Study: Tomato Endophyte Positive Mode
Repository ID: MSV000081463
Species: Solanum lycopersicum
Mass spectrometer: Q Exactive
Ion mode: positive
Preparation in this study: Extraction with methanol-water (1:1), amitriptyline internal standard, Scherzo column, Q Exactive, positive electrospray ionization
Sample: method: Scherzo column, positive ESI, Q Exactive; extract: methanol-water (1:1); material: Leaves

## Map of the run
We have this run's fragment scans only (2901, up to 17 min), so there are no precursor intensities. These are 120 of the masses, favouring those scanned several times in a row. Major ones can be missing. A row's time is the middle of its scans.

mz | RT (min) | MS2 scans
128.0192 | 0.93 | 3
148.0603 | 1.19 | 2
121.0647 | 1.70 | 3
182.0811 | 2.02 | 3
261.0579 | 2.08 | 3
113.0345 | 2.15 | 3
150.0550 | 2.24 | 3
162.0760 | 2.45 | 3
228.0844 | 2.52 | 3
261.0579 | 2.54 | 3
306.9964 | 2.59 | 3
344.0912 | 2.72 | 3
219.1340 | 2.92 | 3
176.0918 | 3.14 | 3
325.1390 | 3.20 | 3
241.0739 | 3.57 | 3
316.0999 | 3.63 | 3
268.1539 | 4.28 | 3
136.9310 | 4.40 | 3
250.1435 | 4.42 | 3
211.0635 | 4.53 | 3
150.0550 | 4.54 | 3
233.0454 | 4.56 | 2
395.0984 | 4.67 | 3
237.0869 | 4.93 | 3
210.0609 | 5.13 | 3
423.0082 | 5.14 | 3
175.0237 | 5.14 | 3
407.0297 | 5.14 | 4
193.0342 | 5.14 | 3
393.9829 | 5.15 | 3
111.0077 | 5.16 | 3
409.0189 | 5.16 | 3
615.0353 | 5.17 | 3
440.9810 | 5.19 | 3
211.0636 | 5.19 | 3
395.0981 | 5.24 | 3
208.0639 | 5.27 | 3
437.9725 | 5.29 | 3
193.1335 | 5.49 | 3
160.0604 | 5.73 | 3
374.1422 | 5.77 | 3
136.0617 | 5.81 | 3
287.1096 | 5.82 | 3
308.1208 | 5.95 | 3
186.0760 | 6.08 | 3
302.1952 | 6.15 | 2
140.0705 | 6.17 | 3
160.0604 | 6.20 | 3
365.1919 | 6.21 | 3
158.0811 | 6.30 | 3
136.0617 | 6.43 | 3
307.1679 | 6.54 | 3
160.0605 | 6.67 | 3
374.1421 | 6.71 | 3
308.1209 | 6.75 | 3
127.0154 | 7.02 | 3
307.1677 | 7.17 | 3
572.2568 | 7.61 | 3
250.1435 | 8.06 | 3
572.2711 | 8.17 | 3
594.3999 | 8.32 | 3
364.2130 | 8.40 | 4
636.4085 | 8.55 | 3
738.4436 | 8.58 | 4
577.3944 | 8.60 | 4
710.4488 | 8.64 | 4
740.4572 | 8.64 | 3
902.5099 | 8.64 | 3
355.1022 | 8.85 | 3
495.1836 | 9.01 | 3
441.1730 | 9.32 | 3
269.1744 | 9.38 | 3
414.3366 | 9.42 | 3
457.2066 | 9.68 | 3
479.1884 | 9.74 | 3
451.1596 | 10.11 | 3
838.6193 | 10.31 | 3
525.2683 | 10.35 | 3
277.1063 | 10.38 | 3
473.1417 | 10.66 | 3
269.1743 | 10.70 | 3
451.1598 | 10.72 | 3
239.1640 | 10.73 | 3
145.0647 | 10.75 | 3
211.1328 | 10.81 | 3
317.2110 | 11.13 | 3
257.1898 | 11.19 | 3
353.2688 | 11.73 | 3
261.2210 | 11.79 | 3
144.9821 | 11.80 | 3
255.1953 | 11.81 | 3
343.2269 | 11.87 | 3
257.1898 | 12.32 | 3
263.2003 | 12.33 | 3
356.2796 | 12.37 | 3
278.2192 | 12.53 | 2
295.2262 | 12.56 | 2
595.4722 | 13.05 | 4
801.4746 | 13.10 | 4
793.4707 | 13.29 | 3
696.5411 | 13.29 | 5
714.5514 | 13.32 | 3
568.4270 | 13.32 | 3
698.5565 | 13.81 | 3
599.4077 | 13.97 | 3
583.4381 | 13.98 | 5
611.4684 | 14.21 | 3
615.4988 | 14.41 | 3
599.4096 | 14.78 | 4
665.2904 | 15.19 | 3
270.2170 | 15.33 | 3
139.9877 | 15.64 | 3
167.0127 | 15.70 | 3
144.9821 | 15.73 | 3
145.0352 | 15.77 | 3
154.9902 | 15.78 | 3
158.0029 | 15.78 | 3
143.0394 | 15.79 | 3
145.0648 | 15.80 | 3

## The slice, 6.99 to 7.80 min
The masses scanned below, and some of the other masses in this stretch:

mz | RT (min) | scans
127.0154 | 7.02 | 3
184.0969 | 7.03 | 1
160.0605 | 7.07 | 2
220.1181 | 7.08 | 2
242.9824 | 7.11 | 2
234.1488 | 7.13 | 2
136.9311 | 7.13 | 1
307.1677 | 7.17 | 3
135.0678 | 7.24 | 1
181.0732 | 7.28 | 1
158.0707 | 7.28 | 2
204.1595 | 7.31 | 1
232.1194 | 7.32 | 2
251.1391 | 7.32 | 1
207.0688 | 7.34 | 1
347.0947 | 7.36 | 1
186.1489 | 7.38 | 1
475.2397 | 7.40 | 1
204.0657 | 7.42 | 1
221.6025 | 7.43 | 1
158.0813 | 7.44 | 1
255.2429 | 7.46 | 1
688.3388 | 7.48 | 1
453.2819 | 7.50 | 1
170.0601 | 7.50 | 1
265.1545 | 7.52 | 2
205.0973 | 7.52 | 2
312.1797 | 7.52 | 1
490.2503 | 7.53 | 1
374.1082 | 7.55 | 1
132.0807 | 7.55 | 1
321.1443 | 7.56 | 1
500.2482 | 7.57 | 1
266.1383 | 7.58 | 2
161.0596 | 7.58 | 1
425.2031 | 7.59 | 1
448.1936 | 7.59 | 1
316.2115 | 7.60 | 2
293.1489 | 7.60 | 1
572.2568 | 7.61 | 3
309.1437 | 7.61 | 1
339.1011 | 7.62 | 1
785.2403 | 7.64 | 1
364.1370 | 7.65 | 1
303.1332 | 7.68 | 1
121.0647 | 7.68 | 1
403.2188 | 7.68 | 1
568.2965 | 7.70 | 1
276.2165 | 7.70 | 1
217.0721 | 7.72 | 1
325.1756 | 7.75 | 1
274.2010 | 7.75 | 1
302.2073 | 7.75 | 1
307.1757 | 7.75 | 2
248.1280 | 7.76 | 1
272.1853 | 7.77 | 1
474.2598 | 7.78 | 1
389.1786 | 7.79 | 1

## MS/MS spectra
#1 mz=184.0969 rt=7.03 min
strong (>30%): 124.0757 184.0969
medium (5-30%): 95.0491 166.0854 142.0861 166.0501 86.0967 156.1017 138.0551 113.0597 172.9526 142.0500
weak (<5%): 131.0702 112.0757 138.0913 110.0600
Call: The ion is C9H14NO3+. Estimated probability 0.99.
Assigned peaks:
- 184.0969: precursor
- 166.0854: C9H12NO2+ (loss of H2O)
- 156.1017: C8H14NO2+ (loss of CO)
- 142.0861: C7H12NO2+ (loss of C2H2O)
- 142.0500: C6H8NO3+ (loss of C3H6)
- 138.0913: C8H12NO+ (loss of CH2O2)
- 138.0551: C7H8NO2+ (loss of C2H6O)
- 131.0702: C6H11O3+ (loss of C3H3N)
- 124.0757: C7H10NO+ (loss of C2H4O2)
- 113.0597: C6H9O2+ (loss of C3H5NO)
- 112.0757: C6H10NO+ (loss of C3H4O2)
- 110.0600: C6H8NO+ (loss of C3H6O2)
- 95.0491: C6H7O+ (loss of C3H7NO2)
- 86.0967: C5H12N+ (loss of C4H2O3)

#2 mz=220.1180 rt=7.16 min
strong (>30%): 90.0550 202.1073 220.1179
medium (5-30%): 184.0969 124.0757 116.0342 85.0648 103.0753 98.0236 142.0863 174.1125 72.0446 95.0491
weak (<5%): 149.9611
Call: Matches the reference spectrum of pantothenic acid. Formula C9H17NO5, ion [M+H]+, structure CC(C)(CO)C(O)C(=O)NCCC(=O)O. Compound class: Organic oxygen compounds > Organooxygen compounds.
Assigned peaks:
- 220.1179: precursor
- 202.1073: C9H16NO4+ (loss of H2O)
- 184.0969: C9H14NO3+ (loss of 2 H2O)
- 174.1125: C8H16NO3+ (loss of CH2O2)
- 142.0863: C7H12NO2+ (loss of C2H6O3)
- 124.0757: C7H10NO+
- 116.0342: C4H6NO3+
- 103.0753: C5H11O2+
- 98.0236: C4H4NO2+
- 95.0491: C6H7O+
- 90.0550: C3H8NO2+
- 85.0648: C5H9O+
- 72.0446: C3H6NO+

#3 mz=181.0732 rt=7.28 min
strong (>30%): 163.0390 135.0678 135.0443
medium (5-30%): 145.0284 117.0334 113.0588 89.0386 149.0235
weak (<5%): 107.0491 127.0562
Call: Neutral losses: CH2O2 to 135.0678. Small ions: 89.0386 C7H5+.

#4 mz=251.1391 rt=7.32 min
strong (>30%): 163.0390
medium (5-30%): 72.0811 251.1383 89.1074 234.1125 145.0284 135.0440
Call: [M+H]+ of Caffeoyl putrescin (C13H18N2O3); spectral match. NCCCCNC(=O)C=Cc1ccc(O)c(O)c1. Belongs to Cinnamic acids and derivatives.
Assigned peaks:
- 251.1383: precursor
- 234.1125: C13H16NO3+ (loss of NH3)
- 163.0390: C9H7O3+ caffeoyl acylium
- 135.0440: C8H7O2+
- 89.1074: C4H13N2+
- 72.0811: C4H10N+

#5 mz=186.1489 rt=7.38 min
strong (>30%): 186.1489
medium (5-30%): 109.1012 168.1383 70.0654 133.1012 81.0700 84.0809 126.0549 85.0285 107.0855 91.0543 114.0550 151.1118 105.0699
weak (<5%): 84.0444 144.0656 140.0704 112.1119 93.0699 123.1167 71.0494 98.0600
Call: The ion is C10H20NO2+. Estimated probability 1.00.
Assigned peaks:
- 186.1489: precursor
- 168.1383: C10H18NO+ (loss of H2O)
- 151.1118: C10H15O+ (loss of H2O + NH3)
- 133.1012: C10H13+ (loss of 2 H2O + NH3)
- 123.1167: C9H15+ (loss of CH5NO2)
- 114.0550: C5H8NO2+ (loss of C5H12)
- 112.1119: C7H14N+ (loss of C3H6O2)
- 109.1012: C8H13+ (loss of C2H7NO2)
- 107.0855: C8H11+
- 105.0699: C8H9+
- 98.0600: C5H8NO+ (loss of C5H12O)
- 93.0699: C7H9+
- 91.0543: C7H7+
- 85.0285: C4H5O2+
- 84.0809: C5H10N+
- 84.0444: C4H6NO+
- 81.0700: C6H9+
- 71.0494: C4H7O+
- 70.0654: C4H8N+

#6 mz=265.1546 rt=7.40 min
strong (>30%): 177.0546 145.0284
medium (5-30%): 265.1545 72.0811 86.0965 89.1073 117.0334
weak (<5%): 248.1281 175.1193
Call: Neutral formula C14H20N2O3 ([M+H]+); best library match Feruloylputrescine, SMILES COc1cc(C=CC(=O)NCCCCN)ccc1O. Compound class: Phenylpropanoids and polyketides > Cinnamic acids and derivatives.
Assigned peaks:
- 265.1545: precursor
- 248.1281: C14H18NO3+ (loss of NH3)
- 177.0546: C10H9O3+ feruloyl acylium
- 145.0284: C9H5O2+
- 117.0334: C8H5O+
- 89.1073: C4H13N2+
- 72.0811: C4H10N+

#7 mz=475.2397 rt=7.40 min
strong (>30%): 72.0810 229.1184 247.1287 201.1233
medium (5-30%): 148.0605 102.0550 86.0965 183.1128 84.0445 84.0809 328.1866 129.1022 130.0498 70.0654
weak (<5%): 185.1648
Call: Likely formula C20H34N4O9 ([M+H]+, ion C20H35N4O9+). Estimated probability 1.00. Likely class: Polypeptides.
Assigned peaks:
- 328.1866: C15H26N3O5+
- 247.1287: C10H19N2O5+
- 229.1184: C10H17N2O4+
- 201.1233: C9H17N2O3+
- 185.1648: C10H21N2O+
- 183.1128: C9H15N2O2+
- 148.0605: C5H10NO4+
- 130.0498: C5H8NO3+
- 129.1022: C6H13N2O+
- 102.0550: C4H8NO2+
- 86.0965: C5H12N+
- 84.0809: C5H10N+
- 84.0445: C4H6NO+
- 72.0810: C4H10N+
- 70.0654: C4H8N+
Candidates for C20H34N4O9 [M+H]+, with the chance of each:
- CC(C)C(NC(=O)C(N)CCC(=O)O)C(=O)NC(C(=O)NC(CCC(=O)O)C(=O)O)C(C)C (in silico), p=0.20
- none of these, p=0.80

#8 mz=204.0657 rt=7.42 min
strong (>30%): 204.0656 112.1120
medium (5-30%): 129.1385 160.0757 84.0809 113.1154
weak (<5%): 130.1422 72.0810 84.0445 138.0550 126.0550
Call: The ion is C11H10NO3+. This scan alone may not settle the call.

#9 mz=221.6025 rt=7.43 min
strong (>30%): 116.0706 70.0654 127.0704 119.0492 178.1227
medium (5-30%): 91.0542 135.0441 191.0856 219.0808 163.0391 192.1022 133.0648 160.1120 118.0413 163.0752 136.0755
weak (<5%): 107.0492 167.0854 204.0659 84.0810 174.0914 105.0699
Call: No confident match or formula.

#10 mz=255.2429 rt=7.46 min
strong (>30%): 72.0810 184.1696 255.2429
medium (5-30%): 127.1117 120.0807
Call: The ion is C15H31N2O+. Estimated probability 0.99.
Assigned peaks:
- 255.2429: precursor
- 184.1696: C11H22NO+ (loss of C4H9N)
- 127.1117: C8H15O+
- 120.0807: C8H10N+
- 72.0810: C4H10N+
Candidates for C15H30N2O [M+H]+, with the chance of each:
- CCCCCCCC(=O)NCCCN1CCCC1 (in silico), p=0.15
- none of these, p=0.85

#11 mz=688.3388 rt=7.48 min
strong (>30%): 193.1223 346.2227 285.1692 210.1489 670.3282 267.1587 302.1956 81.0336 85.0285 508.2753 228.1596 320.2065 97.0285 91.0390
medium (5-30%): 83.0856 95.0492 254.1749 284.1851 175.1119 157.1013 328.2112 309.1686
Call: Neutral losses: H2O to 670.3282, C6H12O6 to 508.2753. Formula candidates: C29H54NO17+ 0.64; C40H51NO7P+ 0.26. The first would be C29H53NO17 as [M+H]+. If C29H54NO17+: fragment formulas: 670.3282 C29H52NO16+, 508.2753 C23H42NO11+, 346.2227 C17H32NO6+, 328.2112 C17H30NO5+, 320.2065 C15H30NO6+, 309.1686 C17H25O5+, 302.1956 C15H28NO5+, 285.1692 C15H25O5+, 284.1851 C15H26NO4+, 267.1587 C15H23O4+, 254.1749 C14H24NO3+, 228.1596 C12H22NO3+, 210.1489 C12H20NO2+, 193.1223 C12H17O2+, 175.1119 C12H15O+, 157.1013 C12H13+, 97.0285 C5H5O2+, 95.0492 C6H7O+, 91.0390 C3H7O3+, 85.0285 C4H5O2+, 83.0856 C6H11+, 81.0336 C5H5O+.

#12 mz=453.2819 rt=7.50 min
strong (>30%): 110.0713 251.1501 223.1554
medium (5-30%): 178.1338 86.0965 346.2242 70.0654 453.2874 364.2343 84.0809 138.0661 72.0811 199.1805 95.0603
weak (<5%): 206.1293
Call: Likely formula C21H36N6O5 ([M+H]+, ion C21H37N6O5+). Estimated probability 0.89. Likely class: Polypeptides. This scan alone may not settle the call.
Assigned peaks:
- 453.2874: precursor
- 364.2343: C18H30N5O3+ (loss of C3H7NO2)
- 346.2242: C18H28N5O2+
- 251.1501: C12H19N4O2+
- 223.1554: C11H19N4O+
- 206.1293: C11H16N3O+
- 199.1805: C11H23N2O+
- 178.1338: C10H16N3+
- 138.0661: C6H8N3O+
- 110.0713: C5H8N3+
- 95.0603: C5H7N2+
- 86.0965: C5H12N+
- 84.0809: C5H10N+
- 72.0811: C4H10N+
- 70.0654: C4H8N+

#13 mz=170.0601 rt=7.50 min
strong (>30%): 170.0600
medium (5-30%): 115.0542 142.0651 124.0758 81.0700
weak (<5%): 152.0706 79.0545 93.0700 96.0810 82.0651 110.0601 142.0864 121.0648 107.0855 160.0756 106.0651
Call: The ion is C11H8NO+. Estimated probability 1.00.
Assigned peaks:
- 170.0600: precursor
- 142.0651: C10H8N+ (loss of CO)
- 115.0542: C9H7+ (loss of C2HNO)

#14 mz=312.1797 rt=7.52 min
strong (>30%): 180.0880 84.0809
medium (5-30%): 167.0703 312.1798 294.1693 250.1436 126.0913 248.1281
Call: Tentative composition C16H26NO5+. Possibly formed in the source.

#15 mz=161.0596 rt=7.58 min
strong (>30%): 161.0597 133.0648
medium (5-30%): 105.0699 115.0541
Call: The ion is C10H9O2+. Estimated probability 1.00.
Assigned peaks:
- 161.0597: precursor
- 133.0648: C9H9O+ (loss of CO)
- 115.0541: C9H7+ (loss of CH2O2)
- 105.0699: C8H9+ (loss of C2O2)

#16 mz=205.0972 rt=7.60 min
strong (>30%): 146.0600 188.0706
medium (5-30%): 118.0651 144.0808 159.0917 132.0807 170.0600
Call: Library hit: Tryptophan; C11H12N2O2; [M+H]+; NC(Cc1c[nH]c2ccccc12)C(=O)O. Could also be O=C(O)CNCc1c[nH]c2ccccc12. (Indoles and derivatives).
Assigned peaks:
- 188.0706: C11H10NO2+ (loss of NH3)
- 170.0600: C11H8NO+ (loss of H2O + NH3)
- 159.0917: C10H11N2+ (loss of CH2O2)
- 146.0600: C9H8NO+ (loss of C2H5NO)
- 144.0808: C10H10N+ (loss of CH3NO2)
- 132.0807: C9H10N+ (loss of C2H3NO2)
- 118.0651: C8H8N+ (loss of C3H5NO2)

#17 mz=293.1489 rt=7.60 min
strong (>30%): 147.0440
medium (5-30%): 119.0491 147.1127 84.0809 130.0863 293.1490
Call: Likely formula C15H20N2O4 ([M+H]+, ion C15H21N2O4+). Estimated probability 1.00. Likely class: Cinnamic acids and derivatives.
Assigned peaks:
- 293.1490: precursor
- 147.1127: C6H15N2O2+
- 147.0440: C9H7O2+
- 130.0863: C6H12NO2+
- 119.0491: C8H7O+
- 84.0809: C5H10N+
Candidates for C15H20N2O4 [M+H]+, with the chance of each:
- NC(CCCCNC(=O)C=Cc1ccc(O)cc1)C(=O)O (in silico), p=0.25
- none of these, p=0.75

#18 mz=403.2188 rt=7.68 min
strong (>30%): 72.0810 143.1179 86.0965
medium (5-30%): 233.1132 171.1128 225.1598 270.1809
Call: Likely formula C17H30N4O7 ([M+H]+, ion C17H31N4O7+). Estimated probability 1.00.
Assigned peaks:
- 270.1809: C13H24N3O3+
- 233.1132: C9H17N2O5+
- 225.1598: C12H21N2O2+
- 171.1128: C8H15N2O2+
- 143.1179: C7H15N2O+
- 86.0965: C5H12N+
- 72.0810: C4H10N+
Candidates for C17H30N4O7 [M+H]+, with the chance of each:
- CC(C)CC(NC(=O)CN)C(=O)NC(C(=O)NC(CC(=O)O)C(=O)O)C(C)C (in silico), p=0.07
- CCC(C)C(NC(=O)CN)C(=O)NC(C(=O)NC(CC(=O)O)C(=O)O)C(C)C (in silico), p=0.04
- none of these, p=0.89

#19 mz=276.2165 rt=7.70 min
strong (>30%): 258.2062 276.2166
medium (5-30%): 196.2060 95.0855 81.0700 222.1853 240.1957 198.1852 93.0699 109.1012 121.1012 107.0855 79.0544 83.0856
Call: Likely formula C14H29NO4 ([M+H]+, ion C14H30NO4+). Estimated probability 0.99.
Assigned peaks:
- 276.2166: precursor
- 258.2062: C14H28NO3+ (loss of H2O)
- 240.1957: C14H26NO2+ (loss of 2 H2O)
- 222.1853: C14H24NO+ (loss of 3 H2O)
- 198.1852: C12H24NO+ (loss of C2H6O3)
- 196.2060: C13H26N+ (loss of CH4O4)
- 121.1012: C9H13+
- 109.1012: C8H13+
- 107.0855: C8H11+
- 95.0855: C7H11+
- 93.0699: C7H9+
- 83.0856: C6H11+
- 81.0700: C6H9+
- 79.0544: C6H7+

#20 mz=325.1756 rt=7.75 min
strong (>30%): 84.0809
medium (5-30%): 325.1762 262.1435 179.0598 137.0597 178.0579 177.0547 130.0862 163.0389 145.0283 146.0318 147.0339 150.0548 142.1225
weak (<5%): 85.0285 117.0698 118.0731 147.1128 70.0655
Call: Tentative composition C16H25N2O5+. Estimated probability 0.56. Likely class: Carboxylic acids and derivatives.
Assigned peaks:
- 325.1762: precursor
- 262.1435: C15H20NO3+ (loss of CH5NO2)
- 177.0547: C10H9O3+
- 163.0389: C9H7O3+
- 150.0548: C8H8NO2+
- 147.1128: C6H15N2O2+
- 145.0283: C9H5O2+
- 142.1225: C8H16NO+
- 137.0597: C8H9O2+
- 130.0862: C6H12NO2+
- 117.0698: C9H9+
- 85.0285: C4H5O2+
- 84.0809: C5H10N+
- 70.0655: C4H8N+

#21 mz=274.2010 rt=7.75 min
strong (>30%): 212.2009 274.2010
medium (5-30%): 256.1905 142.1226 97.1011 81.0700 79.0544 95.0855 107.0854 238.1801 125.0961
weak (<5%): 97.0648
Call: Likely formula C14H27NO4 ([M+H]+, ion C14H28NO4+). Estimated probability 0.84.
Assigned peaks:
- 274.2010: precursor
- 256.1905: C14H26NO3+ (loss of H2O)
- 238.1801: C14H24NO2+ (loss of 2 H2O)
- 212.2009: C13H26NO+ (loss of CH2O3)
- 142.1226: C8H16NO+
- 125.0961: C8H13O+
- 107.0854: C8H11+
- 97.1011: C7H13+
- 97.0648: C6H9O+
- 95.0855: C7H11+
- 81.0700: C6H9+
- 79.0544: C6H7+
Candidates for C14H27NO4 [M+H]+, with the chance of each:
- CC1NC(CCCCCC(O)CC(=O)O)CCC1O (in silico), p=0.15
- none of these, p=0.85

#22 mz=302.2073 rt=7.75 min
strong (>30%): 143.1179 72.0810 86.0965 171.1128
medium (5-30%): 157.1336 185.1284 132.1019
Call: Likely formula C14H27N3O4 ([M+H]+, ion C14H28N3O4+). Estimated probability 1.00.
Assigned peaks:
- 185.1284: C9H17N2O2+
- 171.1128: C8H15N2O2+
- 157.1336: C8H17N2O+
- 143.1179: C7H15N2O+
- 132.1019: C6H14NO2+
- 86.0965: C5H12N+
- 72.0810: C4H10N+
Candidates for C14H27N3O4 [M+H]+, with the chance of each:
- Ala-Val-Ile, CCC(C)C(NC(=O)C(NC(=O)C(C)N)C(C)C)C(=O)O, p=0.18
- Ala-Val-Leu, CC(C)CC(NC(=O)C(NC(=O)C(C)N)C(C)C)C(=O)O, p=0.12
- none of these, p=0.70

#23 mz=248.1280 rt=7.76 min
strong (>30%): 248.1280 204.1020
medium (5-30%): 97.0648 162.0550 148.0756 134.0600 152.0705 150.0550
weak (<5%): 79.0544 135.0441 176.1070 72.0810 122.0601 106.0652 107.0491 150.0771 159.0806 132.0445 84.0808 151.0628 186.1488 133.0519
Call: The ion is C14H18NO3+. Estimated probability 0.98.
Assigned peaks:
- 248.1280: precursor
- 204.1020: C12H14NO2+ (loss of C2H4O)
- 176.1070: C11H14NO+ (loss of C3H4O2)
- 162.0550: C9H8NO2+ (loss of C5H10O)
- 159.0806: C11H11O+ (loss of C3H7NO2)
- 152.0705: C8H10NO2+ (loss of C6H8O)
- 150.0550: C8H8NO2+ (loss of C6H10O)
- 148.0756: C9H10NO+
- 135.0441: C8H7O2+
- 134.0600: C8H8NO+
- 132.0445: C8H6NO+
- 122.0601: C7H8NO+
- 107.0491: C7H7O+
- 106.0652: C7H8N+
- 97.0648: C6H9O+
- 84.0808: C5H10N+
- 79.0544: C6H7+
- 72.0810: C4H10N+

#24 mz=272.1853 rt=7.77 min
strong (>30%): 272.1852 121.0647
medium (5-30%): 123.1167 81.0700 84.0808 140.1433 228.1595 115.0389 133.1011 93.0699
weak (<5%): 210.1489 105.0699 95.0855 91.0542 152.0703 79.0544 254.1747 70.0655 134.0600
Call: Likely formula C14H25NO4 ([M+H]+, ion C14H26NO4+). Estimated probability 0.72.
Assigned peaks:
- 272.1852: precursor
- 254.1747: C14H24NO3+ (loss of H2O)
- 228.1595: C12H22NO3+ (loss of C2H4O)
- 210.1489: C12H20NO2+ (loss of C2H6O2)
- 140.1433: C9H18N+
- 134.0600: C8H8NO+
- 133.1011: C10H13+
- 123.1167: C9H15+
- 121.0647: C8H9O+
- 115.0389: C5H7O3+
- 105.0699: C8H9+
- 95.0855: C7H11+
- 93.0699: C7H9+
- 91.0542: C7H7+
- 84.0808: C5H10N+
- 81.0700: C6H9+
- 79.0544: C6H7+
- 70.0655: C4H8N+
Candidates for C14H25NO4 [M+H]+, with the chance of each:
- CC1(C)CC(OC(=O)CCCC(=O)O)CC(C)(C)N1, p=0.25
- COC(=O)CCC(=O)OC1CC(C)(C)NC(C)(C)C1, p=0.18
- CC(CC(=O)OC1CC(C)(C)NC(C)(C)C1)C(=O)O, p=0.04
- none of these, p=0.53

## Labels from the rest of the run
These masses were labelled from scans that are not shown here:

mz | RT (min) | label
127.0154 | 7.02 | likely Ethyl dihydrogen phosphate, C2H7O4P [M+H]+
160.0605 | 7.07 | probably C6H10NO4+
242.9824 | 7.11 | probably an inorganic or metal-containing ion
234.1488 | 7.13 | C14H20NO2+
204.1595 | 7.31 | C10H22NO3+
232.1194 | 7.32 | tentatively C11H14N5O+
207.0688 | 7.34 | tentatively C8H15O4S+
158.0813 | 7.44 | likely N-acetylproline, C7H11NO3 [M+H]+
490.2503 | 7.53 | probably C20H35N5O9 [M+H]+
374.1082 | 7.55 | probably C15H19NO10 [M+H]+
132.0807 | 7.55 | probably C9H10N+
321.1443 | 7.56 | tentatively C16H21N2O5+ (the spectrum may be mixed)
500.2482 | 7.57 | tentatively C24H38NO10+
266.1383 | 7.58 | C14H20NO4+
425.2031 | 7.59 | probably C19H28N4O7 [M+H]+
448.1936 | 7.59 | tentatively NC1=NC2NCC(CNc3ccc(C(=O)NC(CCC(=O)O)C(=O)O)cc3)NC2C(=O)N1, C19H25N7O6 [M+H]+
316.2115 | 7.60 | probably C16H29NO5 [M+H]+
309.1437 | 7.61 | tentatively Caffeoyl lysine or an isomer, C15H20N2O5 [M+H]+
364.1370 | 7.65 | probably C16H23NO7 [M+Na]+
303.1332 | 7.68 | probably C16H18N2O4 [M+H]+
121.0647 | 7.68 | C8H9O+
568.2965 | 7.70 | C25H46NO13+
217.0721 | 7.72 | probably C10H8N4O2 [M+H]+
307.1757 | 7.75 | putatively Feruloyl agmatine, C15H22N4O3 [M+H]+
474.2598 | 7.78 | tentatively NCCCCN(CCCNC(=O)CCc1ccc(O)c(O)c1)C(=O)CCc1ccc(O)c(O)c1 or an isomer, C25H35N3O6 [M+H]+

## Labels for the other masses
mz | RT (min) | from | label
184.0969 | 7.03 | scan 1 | C9H14NO3+
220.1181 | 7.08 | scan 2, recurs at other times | putatively pantothenic acid, C9H17NO5 [M+H]+ (perhaps background, or a peak's tail)
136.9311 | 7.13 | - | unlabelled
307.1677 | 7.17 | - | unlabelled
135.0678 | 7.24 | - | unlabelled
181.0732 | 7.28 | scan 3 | unlabelled
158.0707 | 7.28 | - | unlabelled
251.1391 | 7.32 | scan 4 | putatively Caffeoyl putrescin, C13H18N2O3 [M+H]+
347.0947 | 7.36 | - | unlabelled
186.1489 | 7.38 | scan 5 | C10H20NO2+
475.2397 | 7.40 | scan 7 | probably C20H34N4O9 [M+H]+
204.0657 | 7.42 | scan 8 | probably C11H10NO3+
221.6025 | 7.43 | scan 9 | unlabelled
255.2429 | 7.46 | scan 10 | C15H31N2O+
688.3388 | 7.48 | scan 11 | unlabelled
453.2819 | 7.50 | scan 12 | probably C21H36N6O5 [M+H]+
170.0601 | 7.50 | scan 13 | C11H8NO+
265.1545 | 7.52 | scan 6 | putatively Feruloylputrescine, C14H20N2O3 [M+H]+
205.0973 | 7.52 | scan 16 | putatively Tryptophan or an isomer, C11H12N2O2 [M+H]+
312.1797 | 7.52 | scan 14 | tentatively C16H26NO5+
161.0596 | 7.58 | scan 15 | C10H9O2+
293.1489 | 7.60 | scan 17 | probably C15H20N2O4 [M+H]+
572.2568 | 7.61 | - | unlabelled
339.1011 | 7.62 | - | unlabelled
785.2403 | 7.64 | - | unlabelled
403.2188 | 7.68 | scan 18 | probably C17H30N4O7 [M+H]+
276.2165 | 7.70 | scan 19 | probably C14H29NO4 [M+H]+
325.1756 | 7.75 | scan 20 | tentatively C16H25N2O5+
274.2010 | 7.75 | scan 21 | probably C14H27NO4 [M+H]+
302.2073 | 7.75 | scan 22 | probably C14H27N3O4 [M+H]+
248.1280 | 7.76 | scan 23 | C14H18NO3+
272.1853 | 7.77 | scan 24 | probably C14H25NO4 [M+H]+
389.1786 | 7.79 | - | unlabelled